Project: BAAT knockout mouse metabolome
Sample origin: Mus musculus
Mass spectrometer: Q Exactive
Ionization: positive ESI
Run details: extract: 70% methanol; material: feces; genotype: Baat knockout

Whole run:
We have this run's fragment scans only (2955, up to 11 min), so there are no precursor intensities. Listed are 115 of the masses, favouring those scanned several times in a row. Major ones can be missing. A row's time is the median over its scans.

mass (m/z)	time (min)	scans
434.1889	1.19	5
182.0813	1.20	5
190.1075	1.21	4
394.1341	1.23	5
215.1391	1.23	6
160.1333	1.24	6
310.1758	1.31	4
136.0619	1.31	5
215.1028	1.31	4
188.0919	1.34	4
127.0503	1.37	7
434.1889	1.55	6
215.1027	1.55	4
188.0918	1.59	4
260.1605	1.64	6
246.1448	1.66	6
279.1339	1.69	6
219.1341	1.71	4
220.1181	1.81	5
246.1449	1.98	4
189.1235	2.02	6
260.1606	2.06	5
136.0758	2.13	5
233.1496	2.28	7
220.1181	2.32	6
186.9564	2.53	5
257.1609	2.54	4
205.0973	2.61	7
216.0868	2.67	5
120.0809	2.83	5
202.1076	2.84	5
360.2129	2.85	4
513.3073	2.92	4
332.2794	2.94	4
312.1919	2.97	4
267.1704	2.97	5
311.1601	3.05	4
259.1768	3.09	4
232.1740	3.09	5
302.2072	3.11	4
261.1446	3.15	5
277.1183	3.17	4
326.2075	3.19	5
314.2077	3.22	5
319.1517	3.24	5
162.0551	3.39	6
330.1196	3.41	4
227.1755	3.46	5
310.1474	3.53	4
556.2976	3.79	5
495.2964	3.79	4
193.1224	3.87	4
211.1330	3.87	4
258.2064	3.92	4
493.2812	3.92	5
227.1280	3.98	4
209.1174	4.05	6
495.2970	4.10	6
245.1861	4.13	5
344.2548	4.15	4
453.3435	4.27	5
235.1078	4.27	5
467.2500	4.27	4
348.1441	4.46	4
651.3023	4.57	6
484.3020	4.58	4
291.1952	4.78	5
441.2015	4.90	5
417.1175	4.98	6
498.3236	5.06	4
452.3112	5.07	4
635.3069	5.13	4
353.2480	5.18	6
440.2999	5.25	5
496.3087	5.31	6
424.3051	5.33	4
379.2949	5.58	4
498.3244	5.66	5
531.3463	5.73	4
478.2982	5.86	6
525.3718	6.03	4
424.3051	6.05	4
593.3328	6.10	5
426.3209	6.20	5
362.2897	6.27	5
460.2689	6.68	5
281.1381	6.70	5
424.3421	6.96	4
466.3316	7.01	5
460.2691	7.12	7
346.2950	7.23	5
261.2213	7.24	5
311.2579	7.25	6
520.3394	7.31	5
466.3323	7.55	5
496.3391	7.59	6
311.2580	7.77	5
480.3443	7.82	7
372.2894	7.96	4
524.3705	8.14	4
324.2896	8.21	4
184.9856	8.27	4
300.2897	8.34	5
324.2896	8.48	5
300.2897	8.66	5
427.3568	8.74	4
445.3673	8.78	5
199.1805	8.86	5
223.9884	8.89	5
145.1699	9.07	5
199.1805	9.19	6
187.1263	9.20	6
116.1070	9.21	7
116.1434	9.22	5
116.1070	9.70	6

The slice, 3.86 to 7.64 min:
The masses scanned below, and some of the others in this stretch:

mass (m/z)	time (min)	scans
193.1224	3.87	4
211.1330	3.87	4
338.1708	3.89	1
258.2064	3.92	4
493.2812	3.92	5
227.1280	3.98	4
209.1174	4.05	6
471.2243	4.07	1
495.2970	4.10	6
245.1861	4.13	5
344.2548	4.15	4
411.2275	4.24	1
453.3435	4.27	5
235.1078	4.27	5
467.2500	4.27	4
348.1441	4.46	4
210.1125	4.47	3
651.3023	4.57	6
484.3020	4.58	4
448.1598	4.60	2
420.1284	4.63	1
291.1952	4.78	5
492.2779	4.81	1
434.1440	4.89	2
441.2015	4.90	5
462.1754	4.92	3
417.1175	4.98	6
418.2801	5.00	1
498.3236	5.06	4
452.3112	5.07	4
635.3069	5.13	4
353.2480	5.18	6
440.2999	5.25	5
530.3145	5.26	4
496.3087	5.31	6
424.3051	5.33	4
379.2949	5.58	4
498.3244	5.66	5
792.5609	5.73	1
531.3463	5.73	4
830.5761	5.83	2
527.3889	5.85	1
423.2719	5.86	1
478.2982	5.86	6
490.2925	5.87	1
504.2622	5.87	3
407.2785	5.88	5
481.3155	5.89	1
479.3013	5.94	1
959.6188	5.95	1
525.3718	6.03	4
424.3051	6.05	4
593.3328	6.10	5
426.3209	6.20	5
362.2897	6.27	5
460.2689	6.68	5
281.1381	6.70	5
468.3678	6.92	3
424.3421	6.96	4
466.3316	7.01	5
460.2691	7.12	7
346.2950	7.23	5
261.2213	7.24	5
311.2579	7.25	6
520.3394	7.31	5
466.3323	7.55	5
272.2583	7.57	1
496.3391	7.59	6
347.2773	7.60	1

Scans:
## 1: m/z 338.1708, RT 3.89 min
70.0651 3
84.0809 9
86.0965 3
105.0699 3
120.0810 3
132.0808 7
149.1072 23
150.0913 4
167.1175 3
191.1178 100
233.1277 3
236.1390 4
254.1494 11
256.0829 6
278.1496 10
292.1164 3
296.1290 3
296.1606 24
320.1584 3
Composition C16H24N3O5+; not identified further. Likely class: Carboxylic acids and derivatives.
Assigned peaks: 296.1606: C14H22N3O4+ (loss of C2H2O); 278.1496: C14H20N3O3+ (loss of C2H4O2); 254.1494: C12H20N3O3+ (loss of C4H4O2); 191.1178: C11H15N2O+; 149.1072: C9H13N2+; 132.0808: C9H10N+; 84.0809: C5H10N+

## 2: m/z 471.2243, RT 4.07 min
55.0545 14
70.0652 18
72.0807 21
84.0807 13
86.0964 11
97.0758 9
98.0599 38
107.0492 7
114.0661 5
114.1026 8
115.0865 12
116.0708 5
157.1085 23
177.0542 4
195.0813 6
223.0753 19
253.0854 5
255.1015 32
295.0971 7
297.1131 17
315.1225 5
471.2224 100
Best ion formula, uncertain: C24H31N4O6+. This ion alone may not settle the call.
Assigned peaks: 471.2224: precursor; 315.1225: C18H19O5+; 297.1131: C18H17O4+; 295.0971: C18H15O4+; 255.1015: C16H15O3+; 253.0854: C16H13O3+; 223.0753: C15H11O2+; 195.0813: C14H11O+; 177.0542: C10H9O3+; 157.1085: C6H13N4O+; 116.0708: C5H10NO2+; 115.0865: C5H11N2O+; 114.1026: C5H12N3+; 114.0661: C4H8N3O+; 107.0492: C7H7O+; 98.0599: C5H8NO+; 97.0758: C5H9N2+; 86.0964: C5H12N+; 84.0807: C5H10N+; 72.0807: C4H10N+; 70.0652: C4H8N+; 55.0545: C4H7+

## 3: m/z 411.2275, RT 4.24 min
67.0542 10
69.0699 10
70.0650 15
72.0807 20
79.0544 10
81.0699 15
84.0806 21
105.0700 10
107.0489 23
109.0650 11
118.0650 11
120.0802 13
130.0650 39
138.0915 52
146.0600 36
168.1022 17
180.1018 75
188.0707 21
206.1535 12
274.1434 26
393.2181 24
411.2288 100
Ion C24H31N2O4+, likely [M+H]+ of C24H30N2O4; structure open.
Assigned peaks: 411.2288: precursor; 393.2181: C24H29N2O3+ (loss of H2O); 274.1434: C16H20NO3+; 206.1535: C13H20NO+; 188.0707: C11H10NO2+; 180.1018: C10H14NO2+; 168.1022: C9H14NO2+; 146.0600: C9H8NO+; 138.0915: C8H12NO+; 130.0650: C9H8N+; 120.0802: C8H10N+; 118.0650: C8H8N+; 109.0650: C7H9O+; 107.0489: C7H7O+; 105.0700: C8H9+; 84.0806: C5H10N+; 81.0699: C6H9+; 79.0544: C6H7+; 72.0807: C4H10N+; 70.0650: C4H8N+; 69.0699: C5H9+; 67.0542: C5H7+
Structure candidates for C24H30N2O4 [M+H]+, most likely first: 1-N,4-N-bis(2-phenoxyethyl)cyclohexane-1,4-dicarboxamide, O=C(NCCOc1ccccc1)C1CCC(C(=O)NCCOc2ccccc2)CC1 35%; something else 65%

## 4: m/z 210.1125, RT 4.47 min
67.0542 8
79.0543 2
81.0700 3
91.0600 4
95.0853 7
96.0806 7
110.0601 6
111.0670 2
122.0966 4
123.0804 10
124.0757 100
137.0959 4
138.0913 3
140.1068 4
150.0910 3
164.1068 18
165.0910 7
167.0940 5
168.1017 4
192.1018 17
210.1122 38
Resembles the [M+H-2H2O]+ spectrum of pantothenic acid (CC(C)(CO)C(O)C(=O)NCCC(=O)O, m/z 184.0968); the precursor differs by +C2H2. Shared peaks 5, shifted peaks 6. Ion formula C11H16NO3+. The link is tentative.
Assigned peaks: 210.1122: precursor; 192.1018: C11H14NO2+ (loss of H2O); 168.1017: C9H14NO2+ (loss of C2H2O); 150.0910: C9H12NO+ (loss of C2H4O2); 140.1068: C8H14NO+ (loss of C3H2O2); 138.0913: C8H12NO+ (loss of C3H4O2); 124.0757: C7H10NO+ (loss of C4H6O2); 122.0966: C8H12N+ (loss of C3H4O3); 96.0806: C6H10N+; 95.0853: C7H11+; 81.0700: C6H9+; 79.0543: C6H7+; 67.0542: C5H7+

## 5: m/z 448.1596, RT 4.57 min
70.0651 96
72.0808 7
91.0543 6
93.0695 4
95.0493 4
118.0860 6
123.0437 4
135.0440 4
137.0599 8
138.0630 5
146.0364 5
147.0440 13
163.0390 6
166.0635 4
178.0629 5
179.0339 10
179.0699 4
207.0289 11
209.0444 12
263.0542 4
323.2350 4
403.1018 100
Composition C22H26NO9+; not identified further.
Assigned peaks: 403.1018: C20H19O9+ (loss of C2H7N); 209.0444: C10H9O5+; 207.0289: C10H7O5+; 179.0699: C10H11O3+; 179.0339: C9H7O4+; 163.0390: C9H7O3+; 147.0440: C9H7O2+; 137.0599: C8H9O2+; 135.0440: C8H7O2+; 123.0437: C7H7O2+; 91.0543: C7H7+

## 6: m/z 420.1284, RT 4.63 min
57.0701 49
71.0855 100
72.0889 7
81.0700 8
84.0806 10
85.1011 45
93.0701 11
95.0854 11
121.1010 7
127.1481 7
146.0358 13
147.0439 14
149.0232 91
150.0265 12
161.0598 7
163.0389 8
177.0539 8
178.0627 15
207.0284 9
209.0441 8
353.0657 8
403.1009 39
Best ion formula, uncertain: C20H22NO9+.
Assigned peaks: 403.1009: C20H19O9+ (loss of NH3); 353.0657: C19H13O7+; 209.0441: C10H9O5+; 207.0284: C10H7O5+; 178.0627: C10H10O3+•; 177.0539: C10H9O3+; 163.0389: C9H7O3+; 161.0598: C10H9O2+; 149.0232: C8H5O3+; 147.0439: C9H7O2+; 146.0358: C9H6O2+•; 95.0854: C7H11+; 93.0701: C7H9+; 85.1011: C6H13+; 81.0700: C6H9+; 71.0855: C5H11+; 57.0701: C4H9+

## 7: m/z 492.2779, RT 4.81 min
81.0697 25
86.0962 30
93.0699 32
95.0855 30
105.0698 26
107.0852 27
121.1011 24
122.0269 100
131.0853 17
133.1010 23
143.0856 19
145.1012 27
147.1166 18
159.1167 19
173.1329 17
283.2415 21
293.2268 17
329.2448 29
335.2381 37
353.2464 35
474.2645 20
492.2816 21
Composition C27H42NO5S+; not identified further. Likely class: Steroids and steroid derivatives.
Assigned peaks: 492.2816: precursor; 353.2464: C24H33O2+; 293.2268: C22H29+; 283.2415: C21H31+; 173.1329: C13H17+; 159.1167: C12H15+; 147.1166: C11H15+; 145.1012: C11H13+; 143.0856: C11H11+; 133.1010: C10H13+; 131.0853: C10H11+; 122.0269: C3H8NO2S+; 107.0852: C8H11+; 105.0698: C8H9+; 95.0855: C7H11+; 93.0699: C7H9+; 86.0962: C5H12N+; 81.0697: C6H9+

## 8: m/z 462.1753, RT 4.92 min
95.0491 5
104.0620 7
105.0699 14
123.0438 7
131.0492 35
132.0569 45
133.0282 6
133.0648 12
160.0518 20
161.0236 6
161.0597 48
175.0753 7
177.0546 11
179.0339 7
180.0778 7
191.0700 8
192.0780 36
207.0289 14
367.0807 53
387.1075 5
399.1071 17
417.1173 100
Composition C23H28NO9+; not identified further. Likely class: Coumarinolignans.
Assigned peaks: 417.1173: C21H21O9+ (loss of C2H7N); 399.1071: C21H19O8+; 387.1075: C20H19O8+ (loss of C3H9NO); 367.0807: C20H15O7+; 207.0289: C10H7O5+; 192.0780: C11H12O3+•; 191.0700: C11H11O3+; 179.0339: C9H7O4+; 177.0546: C10H9O3+; 175.0753: C11H11O2+; 161.0597: C10H9O2+; 161.0236: C9H5O3+; 160.0518: C10H8O2+•; 133.0648: C9H9O+; 133.0282: C8H5O2+; 132.0569: C9H8O+•; 131.0492: C9H7O+; 123.0438: C7H7O2+; 105.0699: C8H9+; 95.0491: C6H7O+

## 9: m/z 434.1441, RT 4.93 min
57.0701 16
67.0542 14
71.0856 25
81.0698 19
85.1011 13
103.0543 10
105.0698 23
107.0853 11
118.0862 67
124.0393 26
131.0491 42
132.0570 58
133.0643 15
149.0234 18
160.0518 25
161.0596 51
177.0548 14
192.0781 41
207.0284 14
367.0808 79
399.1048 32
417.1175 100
Composition C21H24NO9+; not identified further.
Assigned peaks: 417.1175: C21H21O9+ (loss of NH3); 367.0808: C20H15O7+; 207.0284: C10H7O5+; 192.0781: C11H12O3+•; 177.0548: C10H9O3+; 161.0596: C10H9O2+; 160.0518: C10H8O2+•; 149.0234: C8H5O3+; 133.0643: C9H9O+; 132.0570: C9H8O+•; 131.0491: C9H7O+; 107.0853: C8H11+; 105.0698: C8H9+; 103.0543: C8H7+; 85.1011: C6H13+; 81.0698: C6H9+; 71.0856: C5H11+; 67.0542: C5H7+; 57.0701: C4H9+

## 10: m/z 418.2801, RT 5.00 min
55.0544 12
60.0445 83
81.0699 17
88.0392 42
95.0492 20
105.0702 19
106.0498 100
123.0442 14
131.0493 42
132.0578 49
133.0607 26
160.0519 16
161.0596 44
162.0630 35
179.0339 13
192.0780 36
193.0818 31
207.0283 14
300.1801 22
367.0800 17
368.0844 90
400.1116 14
Best ion formula, uncertain: C21H40NO7+. Likely class: Carboxylic acids and derivatives.
Assigned peaks: 300.1801: C15H26NO5+; 192.0780: C11H12O3+•; 179.0339: C9H7O4+; 161.0596: C10H9O2+; 160.0519: C10H8O2+•; 132.0578: C9H8O+•; 131.0493: C9H7O+; 123.0442: C7H7O2+; 106.0498: C3H8NO3+; 105.0702: C8H9+; 95.0492: C6H7O+; 88.0392: C3H6NO2+; 81.0699: C6H9+; 60.0445: C2H6NO+; 55.0544: C4H7+

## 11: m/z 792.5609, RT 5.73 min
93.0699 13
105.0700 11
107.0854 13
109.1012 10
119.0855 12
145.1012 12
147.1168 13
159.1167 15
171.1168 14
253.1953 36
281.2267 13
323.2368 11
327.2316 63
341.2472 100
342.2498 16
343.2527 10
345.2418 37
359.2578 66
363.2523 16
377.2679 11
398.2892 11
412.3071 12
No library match. No confident formula. By mass alone: 171.1168 C13H15+, 159.1167 C12H15+, 147.1168 C11H15+, 145.1012 C11H13+, 119.0855 C9H11+, 109.1012 C8H13+, 107.0854 C8H11+, 105.0700 C8H9+, 93.0699 C7H9+.

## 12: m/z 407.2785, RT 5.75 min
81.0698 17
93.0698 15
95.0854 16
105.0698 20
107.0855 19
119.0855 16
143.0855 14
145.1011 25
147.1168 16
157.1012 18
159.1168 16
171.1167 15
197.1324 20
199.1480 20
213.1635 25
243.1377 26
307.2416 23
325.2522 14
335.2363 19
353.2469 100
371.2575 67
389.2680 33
Putatively 3-alpha-7-beta-12-keto (C24H38O5, [M+H]+): OC1CCC2(C)C(C1)CC(O)C1C2CC(=O)C2(C)C(C(C)CCC(=O)O)CCC12. Class: Steroids and steroid derivatives.
Assigned peaks: 389.2680: C24H37O4+ (loss of H2O); 371.2575: C24H35O3+ (loss of 2 H2O); 353.2469: C24H33O2+ (loss of 3 H2O); 335.2363: C24H31O+; 325.2522: C23H33O+; 307.2416: C23H31+; 213.1635: C16H21+; 199.1480: C15H19+; 197.1324: C15H17+; 171.1167: C13H15+; 159.1168: C12H15+; 157.1012: C12H13+; 147.1168: C11H15+; 145.1011: C11H13+; 143.0855: C11H11+; 119.0855: C9H11+; 107.0855: C8H11+; 105.0698: C8H9+; 95.0854: C7H11+; 93.0698: C7H9+; 81.0698: C6H9+

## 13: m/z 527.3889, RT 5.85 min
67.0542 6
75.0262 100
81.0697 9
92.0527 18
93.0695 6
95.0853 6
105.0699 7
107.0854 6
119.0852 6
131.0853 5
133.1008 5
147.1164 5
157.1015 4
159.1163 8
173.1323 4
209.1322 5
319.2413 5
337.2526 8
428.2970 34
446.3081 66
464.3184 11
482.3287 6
Ion C29H55N2O4S+, likely [M+NH4]+ of C29H51NO4S; structure open. Likely class: Steroids and steroid derivatives.
Assigned peaks: 482.3287: C27H48NO4S+ (loss of C2H7N); 464.3184: C27H46NO3S+; 446.3081: C27H44NO2S+; 428.2970: C27H42NOS+; 337.2526: C16H37N2O3S+; 319.2413: C16H35N2O2S+; 173.1323: C13H17+; 159.1163: C12H15+; 157.1015: C12H13+; 147.1164: C11H15+; 133.1008: C10H13+; 131.0853: C10H11+; 119.0852: C9H11+; 107.0854: C8H11+; 105.0699: C8H9+; 95.0853: C7H11+; 93.0695: C7H9+; 92.0527: C3H10NS+; 81.0697: C6H9+; 75.0262: C3H7S+; 67.0542: C5H7+

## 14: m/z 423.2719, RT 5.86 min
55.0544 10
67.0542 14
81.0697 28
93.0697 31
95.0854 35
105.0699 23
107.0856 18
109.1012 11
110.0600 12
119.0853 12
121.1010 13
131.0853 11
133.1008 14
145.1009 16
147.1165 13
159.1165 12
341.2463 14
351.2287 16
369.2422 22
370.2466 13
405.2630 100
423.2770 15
Ion C24H39O6+, likely [M+H]+ of C24H38O6; structure open.
Assigned peaks: 423.2770: precursor; 405.2630: C24H37O5+ (loss of H2O); 369.2422: C24H33O3+ (loss of 3 H2O); 341.2463: C23H33O2+; 159.1165: C12H15+; 147.1165: C11H15+; 145.1009: C11H13+; 133.1008: C10H13+; 131.0853: C10H11+; 119.0853: C9H11+; 109.1012: C8H13+; 107.0856: C8H11+; 105.0699: C8H9+; 95.0854: C7H11+; 93.0697: C7H9+; 81.0697: C6H9+; 67.0542: C5H7+; 55.0544: C4H7+

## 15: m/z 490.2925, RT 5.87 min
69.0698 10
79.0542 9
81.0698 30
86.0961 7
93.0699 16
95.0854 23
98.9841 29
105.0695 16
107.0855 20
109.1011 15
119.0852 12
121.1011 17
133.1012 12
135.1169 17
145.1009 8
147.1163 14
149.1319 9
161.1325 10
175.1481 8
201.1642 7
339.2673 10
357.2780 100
Best ion formula, uncertain: C24H45NO7P+.
Assigned peaks: 201.1642: C15H21+; 175.1481: C13H19+; 161.1325: C12H17+; 149.1319: C11H17+; 147.1163: C11H15+; 145.1009: C11H13+; 135.1169: C10H15+; 133.1012: C10H13+; 119.0852: C9H11+; 109.1011: C8H13+; 107.0855: C8H11+; 105.0695: C8H9+; 98.9841: H4O4P+; 95.0854: C7H11+; 93.0699: C7H9+; 81.0698: C6H9+; 79.0542: C6H7+; 69.0698: C5H9+

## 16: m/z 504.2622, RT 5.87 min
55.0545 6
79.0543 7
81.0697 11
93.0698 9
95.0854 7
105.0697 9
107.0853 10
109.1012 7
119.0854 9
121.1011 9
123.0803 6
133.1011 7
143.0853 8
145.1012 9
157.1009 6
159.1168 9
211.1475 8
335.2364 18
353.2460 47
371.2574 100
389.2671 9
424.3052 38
Composition C24H42NO8S+; not identified further.

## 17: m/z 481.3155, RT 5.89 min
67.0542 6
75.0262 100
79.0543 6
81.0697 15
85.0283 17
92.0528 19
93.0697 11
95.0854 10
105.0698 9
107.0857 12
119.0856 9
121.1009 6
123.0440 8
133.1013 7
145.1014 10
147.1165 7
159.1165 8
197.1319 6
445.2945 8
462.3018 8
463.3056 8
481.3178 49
Best ion formula, uncertain: C27H46NO4S+. The selected precursor is its M+1 isotope peak.

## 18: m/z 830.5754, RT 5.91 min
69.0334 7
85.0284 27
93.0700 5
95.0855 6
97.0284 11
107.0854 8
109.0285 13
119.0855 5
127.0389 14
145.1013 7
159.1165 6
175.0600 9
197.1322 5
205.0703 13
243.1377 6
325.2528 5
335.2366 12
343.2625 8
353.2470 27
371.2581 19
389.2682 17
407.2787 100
Elutes with scan 12, and the two masses fit one molecule, C24H38O5, as [M+H]+ there and [2M+NH4]+ here. The ion is then C48H80NO10+.
Assigned peaks: 407.2787: C24H39O5+; 389.2682: C24H37O4+; 371.2581: C24H35O3+; 353.2470: C24H33O2+; 343.2625: C23H35O2+; 335.2366: C24H31O+; 325.2528: C23H33O+; 243.1377: C16H19O2+; 205.0703: C8H13O6+; 197.1322: C15H17+; 175.0600: C7H11O5+; 159.1165: C12H15+; 145.1013: C11H13+; 127.0389: C6H7O3+; 119.0855: C9H11+; 109.0285: C6H5O2+; 107.0854: C8H11+; 97.0284: C5H5O2+; 95.0855: C7H11+; 93.0700: C7H9+; 85.0284: C4H5O2+; 69.0334: C4H5O+

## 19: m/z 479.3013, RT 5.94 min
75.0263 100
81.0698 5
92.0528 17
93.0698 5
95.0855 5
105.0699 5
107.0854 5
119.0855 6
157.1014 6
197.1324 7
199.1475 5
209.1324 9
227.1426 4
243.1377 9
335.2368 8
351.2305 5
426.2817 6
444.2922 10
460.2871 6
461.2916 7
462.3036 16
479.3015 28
Ion C27H44NO4S+, likely [M+H]+ of C27H43NO4S; structure open. The selected precursor is its M+1 isotope peak.

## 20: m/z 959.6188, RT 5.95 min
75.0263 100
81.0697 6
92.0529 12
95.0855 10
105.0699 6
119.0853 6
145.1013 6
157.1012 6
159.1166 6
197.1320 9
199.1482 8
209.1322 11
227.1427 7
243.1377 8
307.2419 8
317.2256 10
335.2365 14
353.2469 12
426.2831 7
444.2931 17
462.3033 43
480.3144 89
Best ion formula, uncertain: C54H91N2O8S2+.
Assigned peaks: 480.3144: C27H46NO4S+; 462.3033: C27H44NO3S+; 444.2931: C27H42NO2S+; 426.2831: C27H40NOS+; 243.1377: C16H19O2+; 227.1427: C16H19O+; 199.1482: C15H19+; 197.1320: C15H17+; 159.1166: C12H15+; 157.1012: C12H13+; 145.1013: C11H13+; 119.0853: C9H11+; 105.0699: C8H9+; 95.0855: C7H11+; 92.0529: C3H10NS+; 81.0697: C6H9+; 75.0263: C3H7S+

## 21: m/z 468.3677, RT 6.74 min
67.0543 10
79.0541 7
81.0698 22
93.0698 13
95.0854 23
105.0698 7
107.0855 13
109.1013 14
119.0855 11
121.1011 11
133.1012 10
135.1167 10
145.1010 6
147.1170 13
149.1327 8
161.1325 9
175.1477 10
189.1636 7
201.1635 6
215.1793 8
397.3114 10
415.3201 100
Ion C27H50NO5+, likely [M+NH4]+ of C27H46O5; structure open.
Assigned peaks: 415.3201: C27H43O3+ (loss of 2 H2O + NH3); 397.3114: C27H41O2+; 215.1793: C16H23+; 201.1635: C15H21+; 189.1636: C14H21+; 175.1477: C13H19+; 161.1325: C12H17+; 149.1327: C11H17+; 147.1170: C11H15+; 145.1010: C11H13+; 135.1167: C10H15+; 133.1012: C10H13+; 119.0855: C9H11+; 109.1013: C8H13+; 107.0855: C8H11+; 105.0698: C8H9+; 95.0854: C7H11+; 93.0698: C7H9+; 81.0698: C6H9+; 79.0541: C6H7+; 67.0543: C5H7+

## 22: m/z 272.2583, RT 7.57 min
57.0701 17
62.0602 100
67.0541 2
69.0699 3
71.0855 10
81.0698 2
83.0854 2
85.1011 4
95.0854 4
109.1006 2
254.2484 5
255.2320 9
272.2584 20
[M+H]+, C16H33NO2, CCCCCCCCCCCCCC(=O)NCCO, Myristoyl Ethanolamide [level 2] Branching and double-bond position are not determined by this spectrum.
Assigned peaks: 272.2584: precursor; 254.2484: C16H32NO+ (loss of H2O); 95.0854: C7H11+; 85.1011: C6H13+; 83.0854: C6H11+; 81.0698: C6H9+; 71.0855: C5H11+; 69.0699: C5H9+; 67.0541: C5H7+; 62.0602: C2H8NO+; 57.0701: C4H9+

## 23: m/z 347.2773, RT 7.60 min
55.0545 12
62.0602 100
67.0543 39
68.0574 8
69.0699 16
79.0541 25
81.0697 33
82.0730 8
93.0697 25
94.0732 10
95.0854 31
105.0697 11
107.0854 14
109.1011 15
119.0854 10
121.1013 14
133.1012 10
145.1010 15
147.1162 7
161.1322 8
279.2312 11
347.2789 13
Tentatively the lipid NAE 20:5 (C22H35NO2, [M+H]+). The selected precursor is its M+1 isotope peak.

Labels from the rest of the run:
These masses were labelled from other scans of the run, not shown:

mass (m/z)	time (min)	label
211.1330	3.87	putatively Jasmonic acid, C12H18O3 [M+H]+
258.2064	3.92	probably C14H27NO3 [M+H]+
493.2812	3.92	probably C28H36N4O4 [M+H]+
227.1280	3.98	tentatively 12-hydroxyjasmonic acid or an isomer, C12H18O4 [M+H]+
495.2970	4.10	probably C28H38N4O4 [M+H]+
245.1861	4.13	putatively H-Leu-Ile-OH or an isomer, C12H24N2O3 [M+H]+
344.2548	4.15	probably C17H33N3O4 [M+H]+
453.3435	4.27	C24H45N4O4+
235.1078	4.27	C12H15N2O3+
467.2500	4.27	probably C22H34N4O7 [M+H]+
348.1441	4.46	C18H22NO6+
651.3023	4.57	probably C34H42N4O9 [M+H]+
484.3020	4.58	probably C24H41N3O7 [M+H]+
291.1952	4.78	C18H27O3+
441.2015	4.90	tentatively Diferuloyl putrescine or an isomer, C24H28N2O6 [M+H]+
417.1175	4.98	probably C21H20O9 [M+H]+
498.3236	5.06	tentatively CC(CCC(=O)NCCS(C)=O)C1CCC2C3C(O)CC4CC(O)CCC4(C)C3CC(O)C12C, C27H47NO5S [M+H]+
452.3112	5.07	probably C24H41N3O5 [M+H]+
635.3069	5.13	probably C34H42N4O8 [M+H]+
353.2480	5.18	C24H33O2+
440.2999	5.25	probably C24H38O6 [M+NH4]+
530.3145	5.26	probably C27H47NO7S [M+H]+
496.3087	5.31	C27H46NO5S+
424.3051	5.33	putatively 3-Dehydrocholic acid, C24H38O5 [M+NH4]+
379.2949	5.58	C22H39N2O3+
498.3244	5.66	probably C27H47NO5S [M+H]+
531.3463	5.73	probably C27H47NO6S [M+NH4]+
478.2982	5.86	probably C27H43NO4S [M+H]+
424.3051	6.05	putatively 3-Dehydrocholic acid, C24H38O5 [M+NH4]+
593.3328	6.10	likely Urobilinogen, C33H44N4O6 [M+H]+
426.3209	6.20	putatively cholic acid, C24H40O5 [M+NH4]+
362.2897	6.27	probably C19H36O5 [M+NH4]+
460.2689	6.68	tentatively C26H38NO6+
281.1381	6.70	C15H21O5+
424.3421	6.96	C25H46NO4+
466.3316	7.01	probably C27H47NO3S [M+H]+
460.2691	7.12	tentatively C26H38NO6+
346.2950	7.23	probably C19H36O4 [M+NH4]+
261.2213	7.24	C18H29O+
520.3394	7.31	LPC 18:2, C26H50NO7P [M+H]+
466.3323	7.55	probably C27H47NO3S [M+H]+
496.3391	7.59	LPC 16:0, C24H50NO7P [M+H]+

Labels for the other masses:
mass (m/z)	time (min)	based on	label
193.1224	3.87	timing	probably [M+H-H2O]+ of the molecule that gives 211.1330 (putatively Jasmonic acid)
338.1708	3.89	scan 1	C16H24N3O5+
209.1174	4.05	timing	probably [M+H-H2O]+ of the molecule that gives 227.1280 (tentatively 12-hydroxyjasmonic acid or an isomer)
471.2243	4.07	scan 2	tentatively C24H31N4O6+
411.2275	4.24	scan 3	probably C24H30N2O4 [M+H]+
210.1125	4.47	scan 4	C11H16NO3+
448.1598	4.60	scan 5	C22H26NO9+
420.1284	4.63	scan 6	tentatively C20H22NO9+
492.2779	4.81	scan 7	C27H42NO5S+
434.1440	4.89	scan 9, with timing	probably [M+NH4]+ of the molecule that gives 417.1175 (C21H20O9)
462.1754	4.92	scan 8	C23H28NO9+
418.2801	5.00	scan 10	tentatively C21H40NO7+
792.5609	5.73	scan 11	no label
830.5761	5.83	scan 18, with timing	probably [2M+NH4]+ of the molecule that gives 407.2785 (putatively 3-alpha-7-beta-12-keto)
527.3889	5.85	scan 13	probably C29H51NO4S [M+NH4]+
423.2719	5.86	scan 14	probably C24H38O6 [M+H]+
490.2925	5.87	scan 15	tentatively C24H45NO7P+
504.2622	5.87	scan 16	probably C24H42NO8S+
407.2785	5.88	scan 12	putatively 3-alpha-7-beta-12-keto, C24H38O5 [M+H]+
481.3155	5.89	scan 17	perhaps an isotope peak of C27H46NO4S+
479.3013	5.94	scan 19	perhaps an isotope peak of C27H44NO4S+
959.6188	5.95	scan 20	tentatively C54H91N2O8S2+
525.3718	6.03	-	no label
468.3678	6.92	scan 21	probably C27H46O5 [M+NH4]+
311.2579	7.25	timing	probably [M+H-H2O]+ of the molecule that gives 346.2950 (C19H36O4)
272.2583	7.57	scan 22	putatively Myristoyl Ethanolamide or an isomer, C16H33NO2 [M+H]+
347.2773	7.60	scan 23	perhaps an isotope peak of C22H36NO2+

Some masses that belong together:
- At 3.87 min, 2 masses probably come from one molecule, putatively Jasmonic acid (C12H18O3): 211.1330 [M+H]+ and 193.1224 [M+H-H2O]+.
- At 3.98 min, 2 masses probably come from one molecule, tentatively 12-hydroxyjasmonic acid or an isomer (C12H18O4): 227.1280 [M+H]+ and 209.1174 [M+H-H2O]+.
- At 4.98 min, 2 masses probably come from one molecule, C21H20O9: 417.1175 [M+H]+ and 434.1440 [M+NH4]+.
- At 5.88 min, 2 masses probably come from one molecule, putatively 3-alpha-7-beta-12-keto (C24H38O5): 407.2785 [M+H]+ and 830.5761 [2M+NH4]+.
- At 7.23 min, 2 masses probably come from one molecule, C19H36O4: 346.2950 [M+NH4]+ and 311.2579 [M+H-H2O]+.